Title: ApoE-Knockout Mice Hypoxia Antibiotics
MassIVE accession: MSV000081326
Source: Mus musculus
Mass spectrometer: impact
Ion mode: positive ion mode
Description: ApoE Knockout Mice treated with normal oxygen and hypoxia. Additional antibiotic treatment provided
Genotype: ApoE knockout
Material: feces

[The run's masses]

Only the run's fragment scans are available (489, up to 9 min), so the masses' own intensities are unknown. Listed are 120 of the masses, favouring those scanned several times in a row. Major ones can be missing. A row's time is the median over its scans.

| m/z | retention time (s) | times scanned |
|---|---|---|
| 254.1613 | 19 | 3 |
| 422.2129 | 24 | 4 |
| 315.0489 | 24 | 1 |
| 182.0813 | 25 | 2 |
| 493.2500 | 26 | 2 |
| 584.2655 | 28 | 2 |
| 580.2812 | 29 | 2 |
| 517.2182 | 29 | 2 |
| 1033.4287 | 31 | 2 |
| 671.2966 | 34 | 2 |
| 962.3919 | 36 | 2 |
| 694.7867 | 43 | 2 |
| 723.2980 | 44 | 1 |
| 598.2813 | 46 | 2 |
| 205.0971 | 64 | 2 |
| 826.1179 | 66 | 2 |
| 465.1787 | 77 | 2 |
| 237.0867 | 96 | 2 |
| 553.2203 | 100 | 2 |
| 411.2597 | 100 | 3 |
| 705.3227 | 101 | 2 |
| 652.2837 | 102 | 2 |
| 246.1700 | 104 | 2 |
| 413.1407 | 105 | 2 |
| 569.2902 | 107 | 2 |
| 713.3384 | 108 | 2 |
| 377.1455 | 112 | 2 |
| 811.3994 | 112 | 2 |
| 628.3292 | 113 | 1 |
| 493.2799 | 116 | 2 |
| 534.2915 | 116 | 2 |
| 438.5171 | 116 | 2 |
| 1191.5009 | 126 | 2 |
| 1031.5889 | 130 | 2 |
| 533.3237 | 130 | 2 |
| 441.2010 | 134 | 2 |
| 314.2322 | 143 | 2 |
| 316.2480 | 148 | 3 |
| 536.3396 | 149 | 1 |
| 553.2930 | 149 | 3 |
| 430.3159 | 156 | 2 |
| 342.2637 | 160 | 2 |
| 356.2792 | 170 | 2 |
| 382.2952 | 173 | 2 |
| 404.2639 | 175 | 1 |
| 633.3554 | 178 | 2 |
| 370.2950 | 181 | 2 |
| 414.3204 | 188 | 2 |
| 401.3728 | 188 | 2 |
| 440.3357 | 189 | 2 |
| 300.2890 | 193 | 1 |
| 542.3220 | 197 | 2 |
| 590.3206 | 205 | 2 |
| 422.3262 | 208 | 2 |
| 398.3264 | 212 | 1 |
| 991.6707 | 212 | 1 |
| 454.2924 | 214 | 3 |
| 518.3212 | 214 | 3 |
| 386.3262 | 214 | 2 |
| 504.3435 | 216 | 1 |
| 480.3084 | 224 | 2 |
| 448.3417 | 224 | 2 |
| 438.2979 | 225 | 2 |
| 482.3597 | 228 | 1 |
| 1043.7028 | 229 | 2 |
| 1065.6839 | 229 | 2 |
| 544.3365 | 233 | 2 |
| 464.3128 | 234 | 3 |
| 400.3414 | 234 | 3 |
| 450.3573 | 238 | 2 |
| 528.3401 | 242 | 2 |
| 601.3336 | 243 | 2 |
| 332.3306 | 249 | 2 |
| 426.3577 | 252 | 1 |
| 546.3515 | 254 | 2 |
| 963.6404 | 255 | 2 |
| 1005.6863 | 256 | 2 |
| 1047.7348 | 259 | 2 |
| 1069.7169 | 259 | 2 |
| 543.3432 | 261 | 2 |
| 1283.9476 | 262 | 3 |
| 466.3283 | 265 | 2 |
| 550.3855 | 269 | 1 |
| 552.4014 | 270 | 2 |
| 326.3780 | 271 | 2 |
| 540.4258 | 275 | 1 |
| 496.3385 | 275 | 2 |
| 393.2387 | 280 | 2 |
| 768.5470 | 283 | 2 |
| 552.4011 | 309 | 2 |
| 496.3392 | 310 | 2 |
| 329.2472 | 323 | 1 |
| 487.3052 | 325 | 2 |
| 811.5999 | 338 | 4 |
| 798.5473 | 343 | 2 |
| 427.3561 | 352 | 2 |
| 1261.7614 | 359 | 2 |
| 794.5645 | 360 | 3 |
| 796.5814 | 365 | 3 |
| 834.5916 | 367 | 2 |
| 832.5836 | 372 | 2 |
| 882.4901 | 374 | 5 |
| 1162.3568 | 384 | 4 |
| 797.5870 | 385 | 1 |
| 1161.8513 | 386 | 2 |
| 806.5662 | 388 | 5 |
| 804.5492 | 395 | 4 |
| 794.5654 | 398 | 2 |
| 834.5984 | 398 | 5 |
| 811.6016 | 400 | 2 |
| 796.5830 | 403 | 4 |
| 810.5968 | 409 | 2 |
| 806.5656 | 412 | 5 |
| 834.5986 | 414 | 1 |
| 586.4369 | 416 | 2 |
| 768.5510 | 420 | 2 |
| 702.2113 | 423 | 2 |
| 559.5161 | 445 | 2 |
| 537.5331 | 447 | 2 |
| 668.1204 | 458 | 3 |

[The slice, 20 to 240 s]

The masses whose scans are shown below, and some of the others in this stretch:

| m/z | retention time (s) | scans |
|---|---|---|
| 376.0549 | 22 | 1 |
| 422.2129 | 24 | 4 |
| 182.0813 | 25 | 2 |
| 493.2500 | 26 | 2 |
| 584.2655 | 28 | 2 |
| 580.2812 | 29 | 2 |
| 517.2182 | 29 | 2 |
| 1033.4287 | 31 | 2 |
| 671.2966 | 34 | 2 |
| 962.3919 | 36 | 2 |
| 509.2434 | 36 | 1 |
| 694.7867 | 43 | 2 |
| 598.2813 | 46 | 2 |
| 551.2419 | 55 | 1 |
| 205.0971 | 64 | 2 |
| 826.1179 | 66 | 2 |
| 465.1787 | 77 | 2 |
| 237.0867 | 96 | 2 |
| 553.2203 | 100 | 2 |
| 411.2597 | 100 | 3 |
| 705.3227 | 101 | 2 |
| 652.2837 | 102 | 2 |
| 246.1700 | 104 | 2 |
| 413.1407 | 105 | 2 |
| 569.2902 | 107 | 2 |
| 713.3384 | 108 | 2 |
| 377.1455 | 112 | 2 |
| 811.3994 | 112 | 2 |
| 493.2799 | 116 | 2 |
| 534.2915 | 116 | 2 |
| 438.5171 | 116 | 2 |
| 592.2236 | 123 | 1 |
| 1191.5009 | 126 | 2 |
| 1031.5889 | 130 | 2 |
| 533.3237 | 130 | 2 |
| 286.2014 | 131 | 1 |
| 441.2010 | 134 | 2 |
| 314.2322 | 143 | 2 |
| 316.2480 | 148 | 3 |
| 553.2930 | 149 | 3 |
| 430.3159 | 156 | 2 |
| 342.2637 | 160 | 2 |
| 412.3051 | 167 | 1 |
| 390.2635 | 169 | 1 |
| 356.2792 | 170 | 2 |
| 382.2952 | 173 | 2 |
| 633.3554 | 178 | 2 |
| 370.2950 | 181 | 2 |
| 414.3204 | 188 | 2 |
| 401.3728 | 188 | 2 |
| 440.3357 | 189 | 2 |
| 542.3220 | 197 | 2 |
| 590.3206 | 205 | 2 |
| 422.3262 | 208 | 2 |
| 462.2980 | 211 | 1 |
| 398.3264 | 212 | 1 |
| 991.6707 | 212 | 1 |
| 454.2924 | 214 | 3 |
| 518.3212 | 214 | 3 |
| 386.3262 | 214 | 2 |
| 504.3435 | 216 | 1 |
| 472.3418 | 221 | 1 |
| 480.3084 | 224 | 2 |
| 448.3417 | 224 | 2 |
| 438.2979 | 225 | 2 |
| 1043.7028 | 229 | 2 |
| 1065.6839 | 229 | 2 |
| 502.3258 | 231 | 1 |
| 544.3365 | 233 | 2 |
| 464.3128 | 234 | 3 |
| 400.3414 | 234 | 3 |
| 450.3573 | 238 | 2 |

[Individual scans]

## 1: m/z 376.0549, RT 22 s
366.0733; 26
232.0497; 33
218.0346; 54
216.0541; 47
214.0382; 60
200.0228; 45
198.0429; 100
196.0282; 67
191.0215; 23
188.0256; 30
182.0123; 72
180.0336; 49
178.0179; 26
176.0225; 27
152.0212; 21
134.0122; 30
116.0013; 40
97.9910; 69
Ion formula probably C16H14ClF3NO4+. (p = 0.66).
Candidates for C16H13ClF3NO4 [M+H]+, with the chance of each:
  0.28 COC(=O)C(C)Oc1ccc(Oc2ncc(C(F)(F)F)cc2Cl)cc1
  0.72 other
Annotated peaks:
  m/z 218.0346 C9H11ClO4+•
  m/z 216.0541 C10H13ClO3+•
  m/z 214.0382 C10H11ClO3+•
  m/z 200.0228 C9H9ClO3+•
  m/z 198.0429 C10H11ClO2+•
  m/z 196.0282 C10H9ClO2+•
  m/z 191.0215 C9H5NO4+•
  m/z 188.0256 C11H7ClN+
  m/z 182.0123 C9H7ClO2+•
  m/z 97.9910 C5H3Cl+•

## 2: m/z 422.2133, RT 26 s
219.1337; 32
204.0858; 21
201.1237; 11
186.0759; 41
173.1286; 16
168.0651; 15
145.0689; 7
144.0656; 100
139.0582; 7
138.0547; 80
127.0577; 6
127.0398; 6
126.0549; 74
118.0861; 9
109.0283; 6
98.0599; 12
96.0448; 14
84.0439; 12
Ion C17H32N3O9+, likely [M+H]+ of C17H31N3O9; structure open. (p = 0.90). Class: Organooxygen compounds.
Candidates for C17H31N3O9 [M+H]+, with the chance of each:
  0.17 CC(=O)NC1C(OC(C)C(N)C(=O)NC(C(=O)O)C(C)C)OC(CO)C(O)C1O (in silico)
  0.83 other
Annotated peaks:
  m/z 219.1337 C9H19N2O4+
  m/z 204.0858 C8H14NO5+
  m/z 201.1237 C9H17N2O3+
  m/z 186.0759 C8H12NO4+
  m/z 173.1286 C8H17N2O2+
  m/z 168.0651 C8H10NO3+
  m/z 144.0656 C6H10NO3+
  m/z 138.0547 C7H8NO2+
  m/z 126.0549 C6H8NO2+
  m/z 118.0861 C5H12NO2+
  m/z 109.0283 C6H5O2+
  m/z 98.0599 C5H8NO+
  m/z 96.0448 C5H6NO+
  m/z 84.0439 C4H6NO+

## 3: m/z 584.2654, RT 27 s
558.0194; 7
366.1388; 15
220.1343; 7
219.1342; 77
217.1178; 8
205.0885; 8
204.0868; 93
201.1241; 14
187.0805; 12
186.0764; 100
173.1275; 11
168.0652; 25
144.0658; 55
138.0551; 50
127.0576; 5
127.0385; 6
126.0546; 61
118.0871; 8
Ion C23H42N3O14+, likely [M+H]+ of C23H41N3O14; structure open. (p = 0.97).
Annotated peaks:
  m/z 366.1388 C14H24NO10+
  m/z 219.1342 C9H19N2O4+
  m/z 217.1178 C9H17N2O4+
  m/z 204.0868 C8H14NO5+
  m/z 186.0764 C8H12NO4+
  m/z 173.1275 C8H17N2O2+
  m/z 168.0652 C8H10NO3+
  m/z 144.0658 C6H10NO3+
  m/z 138.0551 C7H8NO2+
  m/z 127.0385 C6H7O3+
  m/z 126.0546 C6H8NO2+

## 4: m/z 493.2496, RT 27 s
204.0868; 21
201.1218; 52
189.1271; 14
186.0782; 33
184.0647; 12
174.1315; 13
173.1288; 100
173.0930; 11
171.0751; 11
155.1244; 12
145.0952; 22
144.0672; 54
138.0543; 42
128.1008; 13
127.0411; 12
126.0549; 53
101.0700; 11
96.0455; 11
Ion formula probably C20H37N4O10+. (p = 0.54).
Annotated peaks:
  m/z 204.0868 C8H14NO5+
  m/z 189.1271 C13H17O+
  m/z 186.0782 C11H10N2O+•
  m/z 173.1288 C8H17N2O2+
  m/z 171.0751 C7H11N2O3+
  m/z 144.0672 C9H8N2+•
  m/z 138.0543 C7H8NO2+
  m/z 127.0411 C9H5N+•
  m/z 126.0549 C6H8NO2+
  m/z 101.0700 C4H9N2O+

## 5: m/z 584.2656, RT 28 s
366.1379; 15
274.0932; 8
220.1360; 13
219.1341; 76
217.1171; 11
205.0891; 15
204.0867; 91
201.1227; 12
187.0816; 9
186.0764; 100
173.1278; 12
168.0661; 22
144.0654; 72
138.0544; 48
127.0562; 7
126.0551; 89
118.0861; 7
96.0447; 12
Ion C23H42N3O14+, likely [M+H]+ of C23H41N3O14; structure open. (p = 0.97).
Annotated peaks:
  m/z 366.1379 C14H24NO10+
  m/z 219.1341 C9H19N2O4+
  m/z 217.1171 C9H17N2O4+
  m/z 204.0867 C8H14NO5+
  m/z 201.1227 C9H17N2O3+
  m/z 186.0764 C8H12NO4+
  m/z 173.1278 C8H17N2O2+
  m/z 168.0661 C8H10NO3+
  m/z 144.0654 C6H10NO3+
  m/z 138.0544 C7H8NO2+
  m/z 126.0551 C6H8NO2+
  m/z 118.0861 C5H12NO2+
  m/z 96.0447 C5H6NO+

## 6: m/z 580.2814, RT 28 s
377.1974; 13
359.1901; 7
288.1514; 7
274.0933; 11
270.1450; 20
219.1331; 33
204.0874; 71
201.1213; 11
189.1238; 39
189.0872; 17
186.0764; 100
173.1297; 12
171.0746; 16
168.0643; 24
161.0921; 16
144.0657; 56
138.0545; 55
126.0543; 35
Ion C23H42N5O12+, likely [M+H]+ of C23H41N5O12; structure open. (p = 0.90).
Annotated peaks:
  m/z 288.1514 C7H22N5O7+
  m/z 274.0933 C12H12N5O3+
  m/z 270.1450 C12H20N3O4+
  m/z 219.1331 C9H19N2O4+
  m/z 204.0874 C9H10N5O+
  m/z 189.1238 C8H17N2O3+
  m/z 189.0872 C7H13N2O4+
  m/z 171.0746 C5H9N5O2+•
  m/z 168.0643 C8H10NO3+
  m/z 161.0921 C6H13N2O3+
  m/z 144.0657 C6H10NO3+
  m/z 138.0545 C7H8NO2+
  m/z 126.0543 C6H8NO2+

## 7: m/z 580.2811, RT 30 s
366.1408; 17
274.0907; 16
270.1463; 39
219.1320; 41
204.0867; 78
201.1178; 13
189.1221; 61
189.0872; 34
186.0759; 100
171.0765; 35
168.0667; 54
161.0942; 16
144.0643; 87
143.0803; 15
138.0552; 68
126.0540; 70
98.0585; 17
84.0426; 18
Ion C23H42N5O12+, likely [M+H]+ of C23H41N5O12; structure open. (p = 0.90).
Annotated peaks:
  m/z 274.0907 C11H16NO7+
  m/z 189.1221 C8H17N2O3+
  m/z 189.0872 C7H13N2O4+
  m/z 186.0759 C8H12NO4+
  m/z 171.0765 C7H11N2O3+
  m/z 161.0942 C9H11N3+•
  m/z 144.0643 C6H10NO3+
  m/z 143.0803 C6H11N2O2+
  m/z 138.0552 C7H8NO2+
  m/z 126.0540 C6H8NO2+

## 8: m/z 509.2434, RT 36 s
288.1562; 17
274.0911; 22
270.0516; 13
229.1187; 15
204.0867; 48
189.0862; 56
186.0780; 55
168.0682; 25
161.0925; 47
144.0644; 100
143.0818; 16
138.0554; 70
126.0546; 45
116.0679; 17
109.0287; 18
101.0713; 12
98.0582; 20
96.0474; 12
Low-mass fragments fit 144.0644 C6H10NO3+, 138.0554 C7H8NO2+, 109.0287 C6H5O2+, 101.0713 C4H9N2O+. No formula scored well. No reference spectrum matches.

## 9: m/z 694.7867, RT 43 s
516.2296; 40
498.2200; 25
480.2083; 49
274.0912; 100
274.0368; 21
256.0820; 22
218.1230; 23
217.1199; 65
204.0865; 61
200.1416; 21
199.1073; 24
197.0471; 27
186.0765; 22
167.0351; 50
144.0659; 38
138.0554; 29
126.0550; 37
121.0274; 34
Low-mass fragments fit 144.0659 C6H10NO3+, 138.0554 C7H8NO2+, 126.0550 C6H8NO2+. No formula scored well. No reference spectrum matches.

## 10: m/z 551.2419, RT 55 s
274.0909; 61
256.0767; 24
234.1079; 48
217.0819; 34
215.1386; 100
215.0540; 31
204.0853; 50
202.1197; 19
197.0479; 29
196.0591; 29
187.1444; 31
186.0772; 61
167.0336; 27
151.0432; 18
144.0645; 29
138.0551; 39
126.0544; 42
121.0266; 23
Low-mass fragments fit 144.0645 C6H10NO3+, 138.0551 C7H8NO2+. No formula scored well. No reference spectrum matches.

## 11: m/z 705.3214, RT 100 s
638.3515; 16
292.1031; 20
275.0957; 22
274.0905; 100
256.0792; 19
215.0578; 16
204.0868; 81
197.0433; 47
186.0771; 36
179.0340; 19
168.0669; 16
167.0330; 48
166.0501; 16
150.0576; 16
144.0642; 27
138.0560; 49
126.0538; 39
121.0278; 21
Formula C37H42F2N6O6 ([M+H]+), rings plus double bonds: 19. No structure assigned.
Annotated peaks:
  m/z 138.0560 C4H9FNO3+
  m/z 126.0538 C6H8NO2+
  m/z 121.0278 C7H5O2+

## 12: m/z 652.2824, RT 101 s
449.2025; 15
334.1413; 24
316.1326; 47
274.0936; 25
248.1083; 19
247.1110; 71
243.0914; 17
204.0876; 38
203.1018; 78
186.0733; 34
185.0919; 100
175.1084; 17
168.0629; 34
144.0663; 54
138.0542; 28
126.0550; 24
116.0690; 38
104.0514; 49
Precursor loses C8H13NO5 to 449.2025. Low-mass fragments fit 126.0550 C6H8NO2+. No formula scored well. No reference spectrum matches.

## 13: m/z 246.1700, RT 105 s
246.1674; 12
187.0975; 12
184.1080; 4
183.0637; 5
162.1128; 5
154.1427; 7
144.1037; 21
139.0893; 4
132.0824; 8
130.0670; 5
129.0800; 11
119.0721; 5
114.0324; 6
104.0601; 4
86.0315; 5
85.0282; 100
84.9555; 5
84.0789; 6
Composition C12H24NO4+; not identified further. (p = 0.99).
Annotated peaks:
  m/z 246.1674 C12H24NO4+ (precursor)
  m/z 162.1128 C7H16NO3+ (C5H8O lost)
  m/z 85.0282 C4H5O2+

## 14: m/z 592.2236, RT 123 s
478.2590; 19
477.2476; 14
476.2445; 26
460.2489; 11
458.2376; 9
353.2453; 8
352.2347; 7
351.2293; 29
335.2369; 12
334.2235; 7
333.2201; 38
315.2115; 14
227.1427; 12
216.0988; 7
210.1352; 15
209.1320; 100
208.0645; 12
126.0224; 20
Composition C26H42NO10S2+; not identified further. (p = 0.90). Class: Steroids and steroid derivatives.
Annotated peaks:
  m/z 477.2476 C26H37O8+
  m/z 476.2445 C23H40O8S+•
  m/z 460.2489 C23H40O7S+•
  m/z 353.2453 C24H33O2+
  m/z 335.2369 C24H31O+
  m/z 333.2201 C24H29O+
  m/z 315.2115 C24H27+
  m/z 227.1427 C16H19O+
  m/z 209.1320 C16H17+
  m/z 126.0224 C2H8NO3S+

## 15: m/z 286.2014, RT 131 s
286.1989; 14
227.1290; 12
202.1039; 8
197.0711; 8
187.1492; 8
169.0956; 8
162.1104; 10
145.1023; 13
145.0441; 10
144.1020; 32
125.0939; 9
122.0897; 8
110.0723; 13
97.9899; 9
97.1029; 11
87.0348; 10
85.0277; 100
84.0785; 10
CAR 8:1, C15H27NO4, [M+H]+; acylcarnitine by its class-specific fragments. Double-bond position and branching are not determined.
Annotated peaks:
  m/z 286.1989 C15H28NO4+ (precursor)
  m/z 144.1020 C7H14NO2+
  m/z 85.0277 C4H5O2+

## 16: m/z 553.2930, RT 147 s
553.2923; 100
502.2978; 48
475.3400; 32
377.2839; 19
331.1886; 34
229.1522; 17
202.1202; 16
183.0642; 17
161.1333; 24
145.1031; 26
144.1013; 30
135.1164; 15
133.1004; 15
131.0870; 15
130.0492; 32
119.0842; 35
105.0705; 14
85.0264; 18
Low-mass fragments fit 135.1164 C10H15+, 133.1004 C10H13+, 130.0492 C5H8NO3+. No formula scored well. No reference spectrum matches.

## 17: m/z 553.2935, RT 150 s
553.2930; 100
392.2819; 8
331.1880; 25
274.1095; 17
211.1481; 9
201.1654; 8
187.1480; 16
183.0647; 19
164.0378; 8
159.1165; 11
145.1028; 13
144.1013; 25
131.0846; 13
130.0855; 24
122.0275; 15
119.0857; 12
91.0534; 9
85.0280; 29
Low-mass fragments fit 159.1165 C12H15+, 131.0846 C10H11+, 119.0857 C9H11+, 91.0534 C7H7+, 85.0280 C4H5O2+. No formula scored well. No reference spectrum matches.

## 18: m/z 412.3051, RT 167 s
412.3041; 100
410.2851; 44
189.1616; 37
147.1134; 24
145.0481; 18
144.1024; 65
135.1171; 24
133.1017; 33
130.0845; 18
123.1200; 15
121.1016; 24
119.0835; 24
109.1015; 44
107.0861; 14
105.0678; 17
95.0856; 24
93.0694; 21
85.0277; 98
Level 3: CAR 16:2;O | C23H41NO5 | [M+H]+.
Annotated peaks:
  m/z 412.3041 C23H42NO5+ (precursor)
  m/z 144.1024 C7H14NO2+
  m/z 135.1171 C10H15+
  m/z 133.1017 C10H13+
  m/z 121.1016 C9H13+
  m/z 109.1015 C8H13+
  m/z 107.0861 C8H11+
  m/z 95.0856 C7H11+
  m/z 93.0694 C7H9+
  m/z 85.0277 C4H5O2+

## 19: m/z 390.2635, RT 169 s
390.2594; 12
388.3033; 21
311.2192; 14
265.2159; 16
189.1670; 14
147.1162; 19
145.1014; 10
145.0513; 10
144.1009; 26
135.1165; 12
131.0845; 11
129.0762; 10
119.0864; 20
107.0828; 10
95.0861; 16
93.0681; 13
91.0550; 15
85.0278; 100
Composition C23H36NO4+; not identified further. (p = 0.94).
Annotated peaks:
  m/z 390.2594 C23H36NO4+ (precursor)
  m/z 265.2159 C17H29O2+
  m/z 147.1162 C11H15+
  m/z 144.1009 C7H14NO2+
  m/z 135.1165 C10H15+
  m/z 131.0845 C10H11+
  m/z 95.0861 C7H11+
  m/z 91.0550 C7H7+
  m/z 85.0278 C4H5O2+

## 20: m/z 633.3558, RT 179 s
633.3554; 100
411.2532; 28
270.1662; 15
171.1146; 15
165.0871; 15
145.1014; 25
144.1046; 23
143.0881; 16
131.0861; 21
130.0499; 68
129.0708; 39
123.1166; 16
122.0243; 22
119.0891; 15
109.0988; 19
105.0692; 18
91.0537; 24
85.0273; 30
Low-mass fragments fit 145.1014 C11H13+, 131.0861 C10H11+, 130.0499 C5H8NO3+, 123.1166 C9H15+, 105.0692 C8H9+, 91.0537 C7H7+. No formula scored well. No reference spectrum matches.

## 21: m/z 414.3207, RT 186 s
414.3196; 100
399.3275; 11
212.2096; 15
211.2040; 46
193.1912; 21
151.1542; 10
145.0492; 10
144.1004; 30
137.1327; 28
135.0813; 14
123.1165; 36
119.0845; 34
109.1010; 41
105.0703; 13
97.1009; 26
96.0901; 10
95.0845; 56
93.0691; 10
Ion formula probably C23H44NO5+. This scan alone may not settle the call.

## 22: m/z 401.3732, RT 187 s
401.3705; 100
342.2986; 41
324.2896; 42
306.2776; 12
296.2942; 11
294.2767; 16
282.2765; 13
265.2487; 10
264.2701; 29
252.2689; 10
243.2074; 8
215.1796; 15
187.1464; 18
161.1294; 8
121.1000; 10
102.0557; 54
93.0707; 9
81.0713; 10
Precursor loses C3H9N to 342.2986. No formula scored well. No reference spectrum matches.

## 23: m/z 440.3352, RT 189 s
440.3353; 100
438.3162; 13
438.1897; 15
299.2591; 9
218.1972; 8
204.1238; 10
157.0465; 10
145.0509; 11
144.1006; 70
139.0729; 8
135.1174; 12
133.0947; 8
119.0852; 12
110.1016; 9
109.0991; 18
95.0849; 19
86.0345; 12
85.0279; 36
Lipid: CAR 18:2;O (C25H45NO5, [M+H]+).
Annotated peaks:
  m/z 440.3353 C25H46NO5+ (precursor)
  m/z 145.0509 C9H7NO+•
  m/z 135.1174 C10H15+
  m/z 119.0852 C9H11+
  m/z 95.0849 C7H11+
  m/z 85.0279 C4H5O2+

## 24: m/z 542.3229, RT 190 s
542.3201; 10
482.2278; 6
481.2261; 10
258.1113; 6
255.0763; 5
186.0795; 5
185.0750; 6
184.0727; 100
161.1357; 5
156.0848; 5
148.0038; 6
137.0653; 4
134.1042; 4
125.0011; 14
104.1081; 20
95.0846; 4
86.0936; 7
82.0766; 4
Tentatively the lipid LPC 20:5 (C28H48NO7P, [M+H]+). (p = 0.64).
Annotated peaks:
  m/z 542.3201 C28H49NO7P+ (precursor)
  m/z 258.1113 C15H16NO3+
  m/z 255.0763 C12H16O4P+
  m/z 184.0727 C5H15NO4P+
  m/z 95.0846 C7H11+

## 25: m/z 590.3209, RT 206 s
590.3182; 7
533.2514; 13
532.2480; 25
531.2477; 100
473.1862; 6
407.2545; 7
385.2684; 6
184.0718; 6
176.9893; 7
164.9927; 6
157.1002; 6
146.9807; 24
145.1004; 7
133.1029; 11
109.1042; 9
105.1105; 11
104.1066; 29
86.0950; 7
Tentatively the lipid LPC 22:6 (C30H50NO7P, [M+Na]+). (p = 0.59).
Annotated peaks:
  m/z 590.3182 C30H50NNaO7P+ (precursor)
  m/z 531.2477 C27H41NaO7P+ (C3H9N lost)
  m/z 164.9927 C2H7NaO5P+
  m/z 157.1002 C12H13+
  m/z 146.9807 C2H5NaO4P+
  m/z 145.1004 C11H13+
  m/z 104.1066 C5H14NO+

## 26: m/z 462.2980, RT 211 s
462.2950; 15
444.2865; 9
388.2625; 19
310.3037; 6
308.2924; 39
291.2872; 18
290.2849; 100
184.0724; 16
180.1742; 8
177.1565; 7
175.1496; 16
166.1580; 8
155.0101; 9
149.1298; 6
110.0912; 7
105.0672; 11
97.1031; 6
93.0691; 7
Tentatively the lipid LPE O-18:3 (C23H44NO6P, [M+H]+). (p = 0.56).
Annotated peaks:
  m/z 462.2950 C23H45NO6P+ (precursor)
  m/z 444.2865 C23H43NO5P+ (H2O lost)
  m/z 290.2849 C20H36N+
  m/z 184.0724 C5H15NO4P+
  m/z 180.1742 C12H22N+
  m/z 166.1580 C11H20N+
  m/z 155.0101 C3H8O5P+
  m/z 93.0691 C7H9+

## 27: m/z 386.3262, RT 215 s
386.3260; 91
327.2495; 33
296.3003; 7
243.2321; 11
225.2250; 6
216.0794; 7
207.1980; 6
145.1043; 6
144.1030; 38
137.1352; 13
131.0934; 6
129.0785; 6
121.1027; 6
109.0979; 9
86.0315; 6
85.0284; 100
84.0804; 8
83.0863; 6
Composition C22H44NO4+; not identified further. This scan alone may not settle the call. (p = 0.95).
Annotated peaks:
  m/z 386.3260 C22H44NO4+ (precursor)
  m/z 243.2321 C15H31O2+
  m/z 85.0284 C4H5O2+
  m/z 84.0804 C5H10N+

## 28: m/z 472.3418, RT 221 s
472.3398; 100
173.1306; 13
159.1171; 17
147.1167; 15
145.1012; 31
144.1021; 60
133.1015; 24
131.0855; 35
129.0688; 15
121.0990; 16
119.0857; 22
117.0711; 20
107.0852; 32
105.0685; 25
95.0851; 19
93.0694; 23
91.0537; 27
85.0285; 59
Composition C29H46NO4+; not identified further. (p = 1.00).
Annotated peaks:
  m/z 472.3398 C29H46NO4+ (precursor)
  m/z 159.1171 C12H15+
  m/z 147.1167 C11H15+
  m/z 145.1012 C11H13+
  m/z 144.1021 C7H14NO2+
  m/z 133.1015 C10H13+
  m/z 131.0855 C10H11+
  m/z 129.0688 C10H9+
  m/z 119.0857 C9H11+
  m/z 107.0852 C8H11+
  m/z 95.0851 C7H11+
  m/z 93.0694 C7H9+
  m/z 91.0537 C7H7+
  m/z 85.0285 C4H5O2+

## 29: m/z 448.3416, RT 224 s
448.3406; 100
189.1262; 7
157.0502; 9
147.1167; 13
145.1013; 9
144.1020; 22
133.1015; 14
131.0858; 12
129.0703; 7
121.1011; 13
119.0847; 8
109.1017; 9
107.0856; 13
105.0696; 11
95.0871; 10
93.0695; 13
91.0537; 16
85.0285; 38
[M+H]+ of C27H45NO4. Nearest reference: CAR 20:4; the fit is partial. Double-bond position and branching are not determined. Class: acylcarnitine.
Annotated peaks:
  m/z 448.3406 C27H46NO4+ (precursor)
  m/z 157.0502 C7H9O4+
  m/z 147.1167 C11H15+
  m/z 145.1013 C11H13+
  m/z 144.1020 C7H14NO2+
  m/z 133.1015 C10H13+
  m/z 131.0858 C10H11+
  m/z 121.1011 C9H13+
  m/z 119.0847 C9H11+
  m/z 109.1017 C8H13+
  m/z 107.0856 C8H11+
  m/z 105.0696 C8H9+
  m/z 93.0695 C7H9+
  m/z 91.0537 C7H7+
  m/z 85.0285 C4H5O2+

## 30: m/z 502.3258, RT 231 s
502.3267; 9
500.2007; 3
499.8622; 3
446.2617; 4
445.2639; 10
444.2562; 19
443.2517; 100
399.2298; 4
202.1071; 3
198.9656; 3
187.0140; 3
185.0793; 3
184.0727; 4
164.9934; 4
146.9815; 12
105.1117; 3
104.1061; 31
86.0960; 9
Level 3: C24H50NO6P | [M+Na]+ | LPC O-16:1 or isomer. (ether lysophosphatidylcholine).
Annotated peaks:
  m/z 502.3267 C24H50NNaO6P+ (precursor)
  m/z 443.2517 C21H41NaO6P+ (C3H9N lost)
  m/z 146.9815 C2H5NaO4P+
  m/z 104.1061 C5H14NO+
  m/z 86.0960 C5H12N+

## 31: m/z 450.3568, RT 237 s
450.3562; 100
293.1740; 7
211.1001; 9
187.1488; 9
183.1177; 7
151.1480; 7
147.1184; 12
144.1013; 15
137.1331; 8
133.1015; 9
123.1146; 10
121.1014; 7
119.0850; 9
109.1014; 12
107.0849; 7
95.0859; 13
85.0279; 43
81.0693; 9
Composition C27H48NO4+; not identified further. (p = 0.91).
Annotated peaks:
  m/z 450.3562 C27H48NO4+ (precursor)
  m/z 293.1740 C17H25O4+
  m/z 151.1480 C11H19+
  m/z 144.1013 C7H14NO2+
  m/z 137.1331 C10H17+
  m/z 133.1015 C10H13+
  m/z 121.1014 C9H13+
  m/z 119.0850 C9H11+
  m/z 109.1014 C8H13+
  m/z 107.0849 C8H11+
  m/z 95.0859 C7H11+
  m/z 85.0279 C4H5O2+
  m/z 81.0693 C6H9+

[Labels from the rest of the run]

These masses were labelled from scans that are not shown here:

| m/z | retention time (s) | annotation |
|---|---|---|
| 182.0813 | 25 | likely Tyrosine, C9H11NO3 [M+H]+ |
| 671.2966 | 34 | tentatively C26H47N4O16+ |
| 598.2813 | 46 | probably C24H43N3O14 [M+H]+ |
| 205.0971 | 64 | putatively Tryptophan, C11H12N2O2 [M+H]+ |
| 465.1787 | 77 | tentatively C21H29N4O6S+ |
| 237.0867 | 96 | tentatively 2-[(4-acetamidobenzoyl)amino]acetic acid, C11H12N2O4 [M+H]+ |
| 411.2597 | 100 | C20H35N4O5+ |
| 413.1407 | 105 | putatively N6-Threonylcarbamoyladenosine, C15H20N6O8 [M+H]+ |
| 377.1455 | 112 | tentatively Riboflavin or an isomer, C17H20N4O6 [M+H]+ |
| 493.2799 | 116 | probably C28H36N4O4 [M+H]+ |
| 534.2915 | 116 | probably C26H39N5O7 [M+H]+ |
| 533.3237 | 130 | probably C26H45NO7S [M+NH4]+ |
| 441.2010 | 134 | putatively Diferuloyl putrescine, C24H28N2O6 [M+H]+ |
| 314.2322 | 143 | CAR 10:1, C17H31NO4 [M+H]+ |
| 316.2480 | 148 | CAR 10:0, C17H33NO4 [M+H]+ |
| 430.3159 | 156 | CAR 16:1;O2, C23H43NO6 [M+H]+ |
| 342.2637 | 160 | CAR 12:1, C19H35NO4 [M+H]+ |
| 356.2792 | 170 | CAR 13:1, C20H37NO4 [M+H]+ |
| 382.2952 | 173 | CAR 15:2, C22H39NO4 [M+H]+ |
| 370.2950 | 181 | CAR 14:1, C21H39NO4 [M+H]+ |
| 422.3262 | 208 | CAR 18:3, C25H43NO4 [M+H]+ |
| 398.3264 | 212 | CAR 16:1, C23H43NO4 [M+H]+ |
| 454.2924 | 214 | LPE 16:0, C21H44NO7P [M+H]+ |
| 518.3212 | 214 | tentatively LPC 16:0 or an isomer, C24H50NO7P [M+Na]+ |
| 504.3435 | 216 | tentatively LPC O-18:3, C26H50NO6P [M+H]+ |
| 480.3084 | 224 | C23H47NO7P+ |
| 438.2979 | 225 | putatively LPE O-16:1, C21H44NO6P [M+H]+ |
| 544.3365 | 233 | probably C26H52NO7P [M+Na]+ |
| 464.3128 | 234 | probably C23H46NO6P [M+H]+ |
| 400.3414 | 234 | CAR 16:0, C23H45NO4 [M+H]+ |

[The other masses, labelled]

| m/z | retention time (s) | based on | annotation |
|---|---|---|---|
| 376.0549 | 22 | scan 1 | tentatively C16H14ClF3NO4+ |
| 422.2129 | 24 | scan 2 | probably C17H31N3O9 [M+H]+ |
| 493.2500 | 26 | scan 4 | tentatively C20H37N4O10+ |
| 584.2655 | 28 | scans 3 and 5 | probably C23H41N3O14 [M+H]+ |
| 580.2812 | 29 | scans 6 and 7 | probably C23H41N5O12 [M+H]+ |
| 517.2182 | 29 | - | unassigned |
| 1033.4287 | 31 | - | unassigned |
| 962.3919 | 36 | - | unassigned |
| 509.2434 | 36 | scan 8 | unassigned |
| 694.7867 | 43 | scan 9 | unassigned |
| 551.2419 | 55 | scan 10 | unassigned |
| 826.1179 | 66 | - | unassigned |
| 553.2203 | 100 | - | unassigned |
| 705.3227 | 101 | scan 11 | probably C37H42F2N6O6 [M+H]+ |
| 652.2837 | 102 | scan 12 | unassigned |
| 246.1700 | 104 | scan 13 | C12H24NO4+ |
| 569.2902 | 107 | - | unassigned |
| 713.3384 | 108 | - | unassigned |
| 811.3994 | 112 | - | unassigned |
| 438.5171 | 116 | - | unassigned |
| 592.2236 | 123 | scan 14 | C26H42NO10S2+ |
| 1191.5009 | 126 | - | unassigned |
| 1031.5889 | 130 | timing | probably [2M+H]+ of the molecule that gives 533.3237 (C26H45NO7S) |
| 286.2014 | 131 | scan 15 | CAR 8:1, C15H27NO4 [M+H]+ |
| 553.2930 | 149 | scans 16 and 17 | unassigned |
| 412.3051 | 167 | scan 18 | CAR 16:2;O, C23H41NO5 [M+H]+ |
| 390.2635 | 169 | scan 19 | C23H36NO4+ |
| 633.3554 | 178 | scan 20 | unassigned |
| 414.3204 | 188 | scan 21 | tentatively C23H44NO5+ |
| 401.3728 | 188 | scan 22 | unassigned |
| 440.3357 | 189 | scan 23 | CAR 18:2;O, C25H45NO5 [M+H]+ |
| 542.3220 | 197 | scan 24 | tentatively LPC 20:5, C28H48NO7P [M+H]+ |
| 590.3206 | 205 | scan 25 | tentatively LPC 22:6, C30H50NO7P [M+Na]+ |
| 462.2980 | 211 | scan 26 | tentatively LPE O-18:3, C23H44NO6P [M+H]+ |
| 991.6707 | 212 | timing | probably [2M+H]+ of the molecule that gives 518.3212 (tentatively LPC 16:0 or an isomer) |
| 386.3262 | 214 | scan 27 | probably C22H44NO4+ |
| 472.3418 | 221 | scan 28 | C29H46NO4+ |
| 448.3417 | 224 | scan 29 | tentatively CAR 20:4 or an isomer, C27H45NO4 [M+H]+ |
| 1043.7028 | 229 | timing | probably [2M+H]+ of the molecule that gives 544.3365 (C26H52NO7P) |
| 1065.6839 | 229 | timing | probably [2M+Na]+ of the molecule that gives 544.3365 (C26H52NO7P) |
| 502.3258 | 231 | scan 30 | tentatively LPC O-16:1 or an isomer, C24H50NO6P [M+Na]+ |
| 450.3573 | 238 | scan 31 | C27H48NO4+ |

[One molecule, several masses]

- At 130 s, 2 masses probably come from one molecule, C26H45NO7S: 533.3237 [M+NH4]+ and 1031.5889 [2M+H]+.
- At 214 s, 2 masses probably come from one molecule, tentatively LPC 16:0 or an isomer (C24H50NO7P): 518.3212 [M+Na]+ and 991.6707 [2M+H]+.
- At 233 s, 3 masses probably come from one molecule, C26H52NO7P: 544.3365 [M+Na]+, 1043.7028 [2M+H]+ and 1065.6839 [2M+Na]+.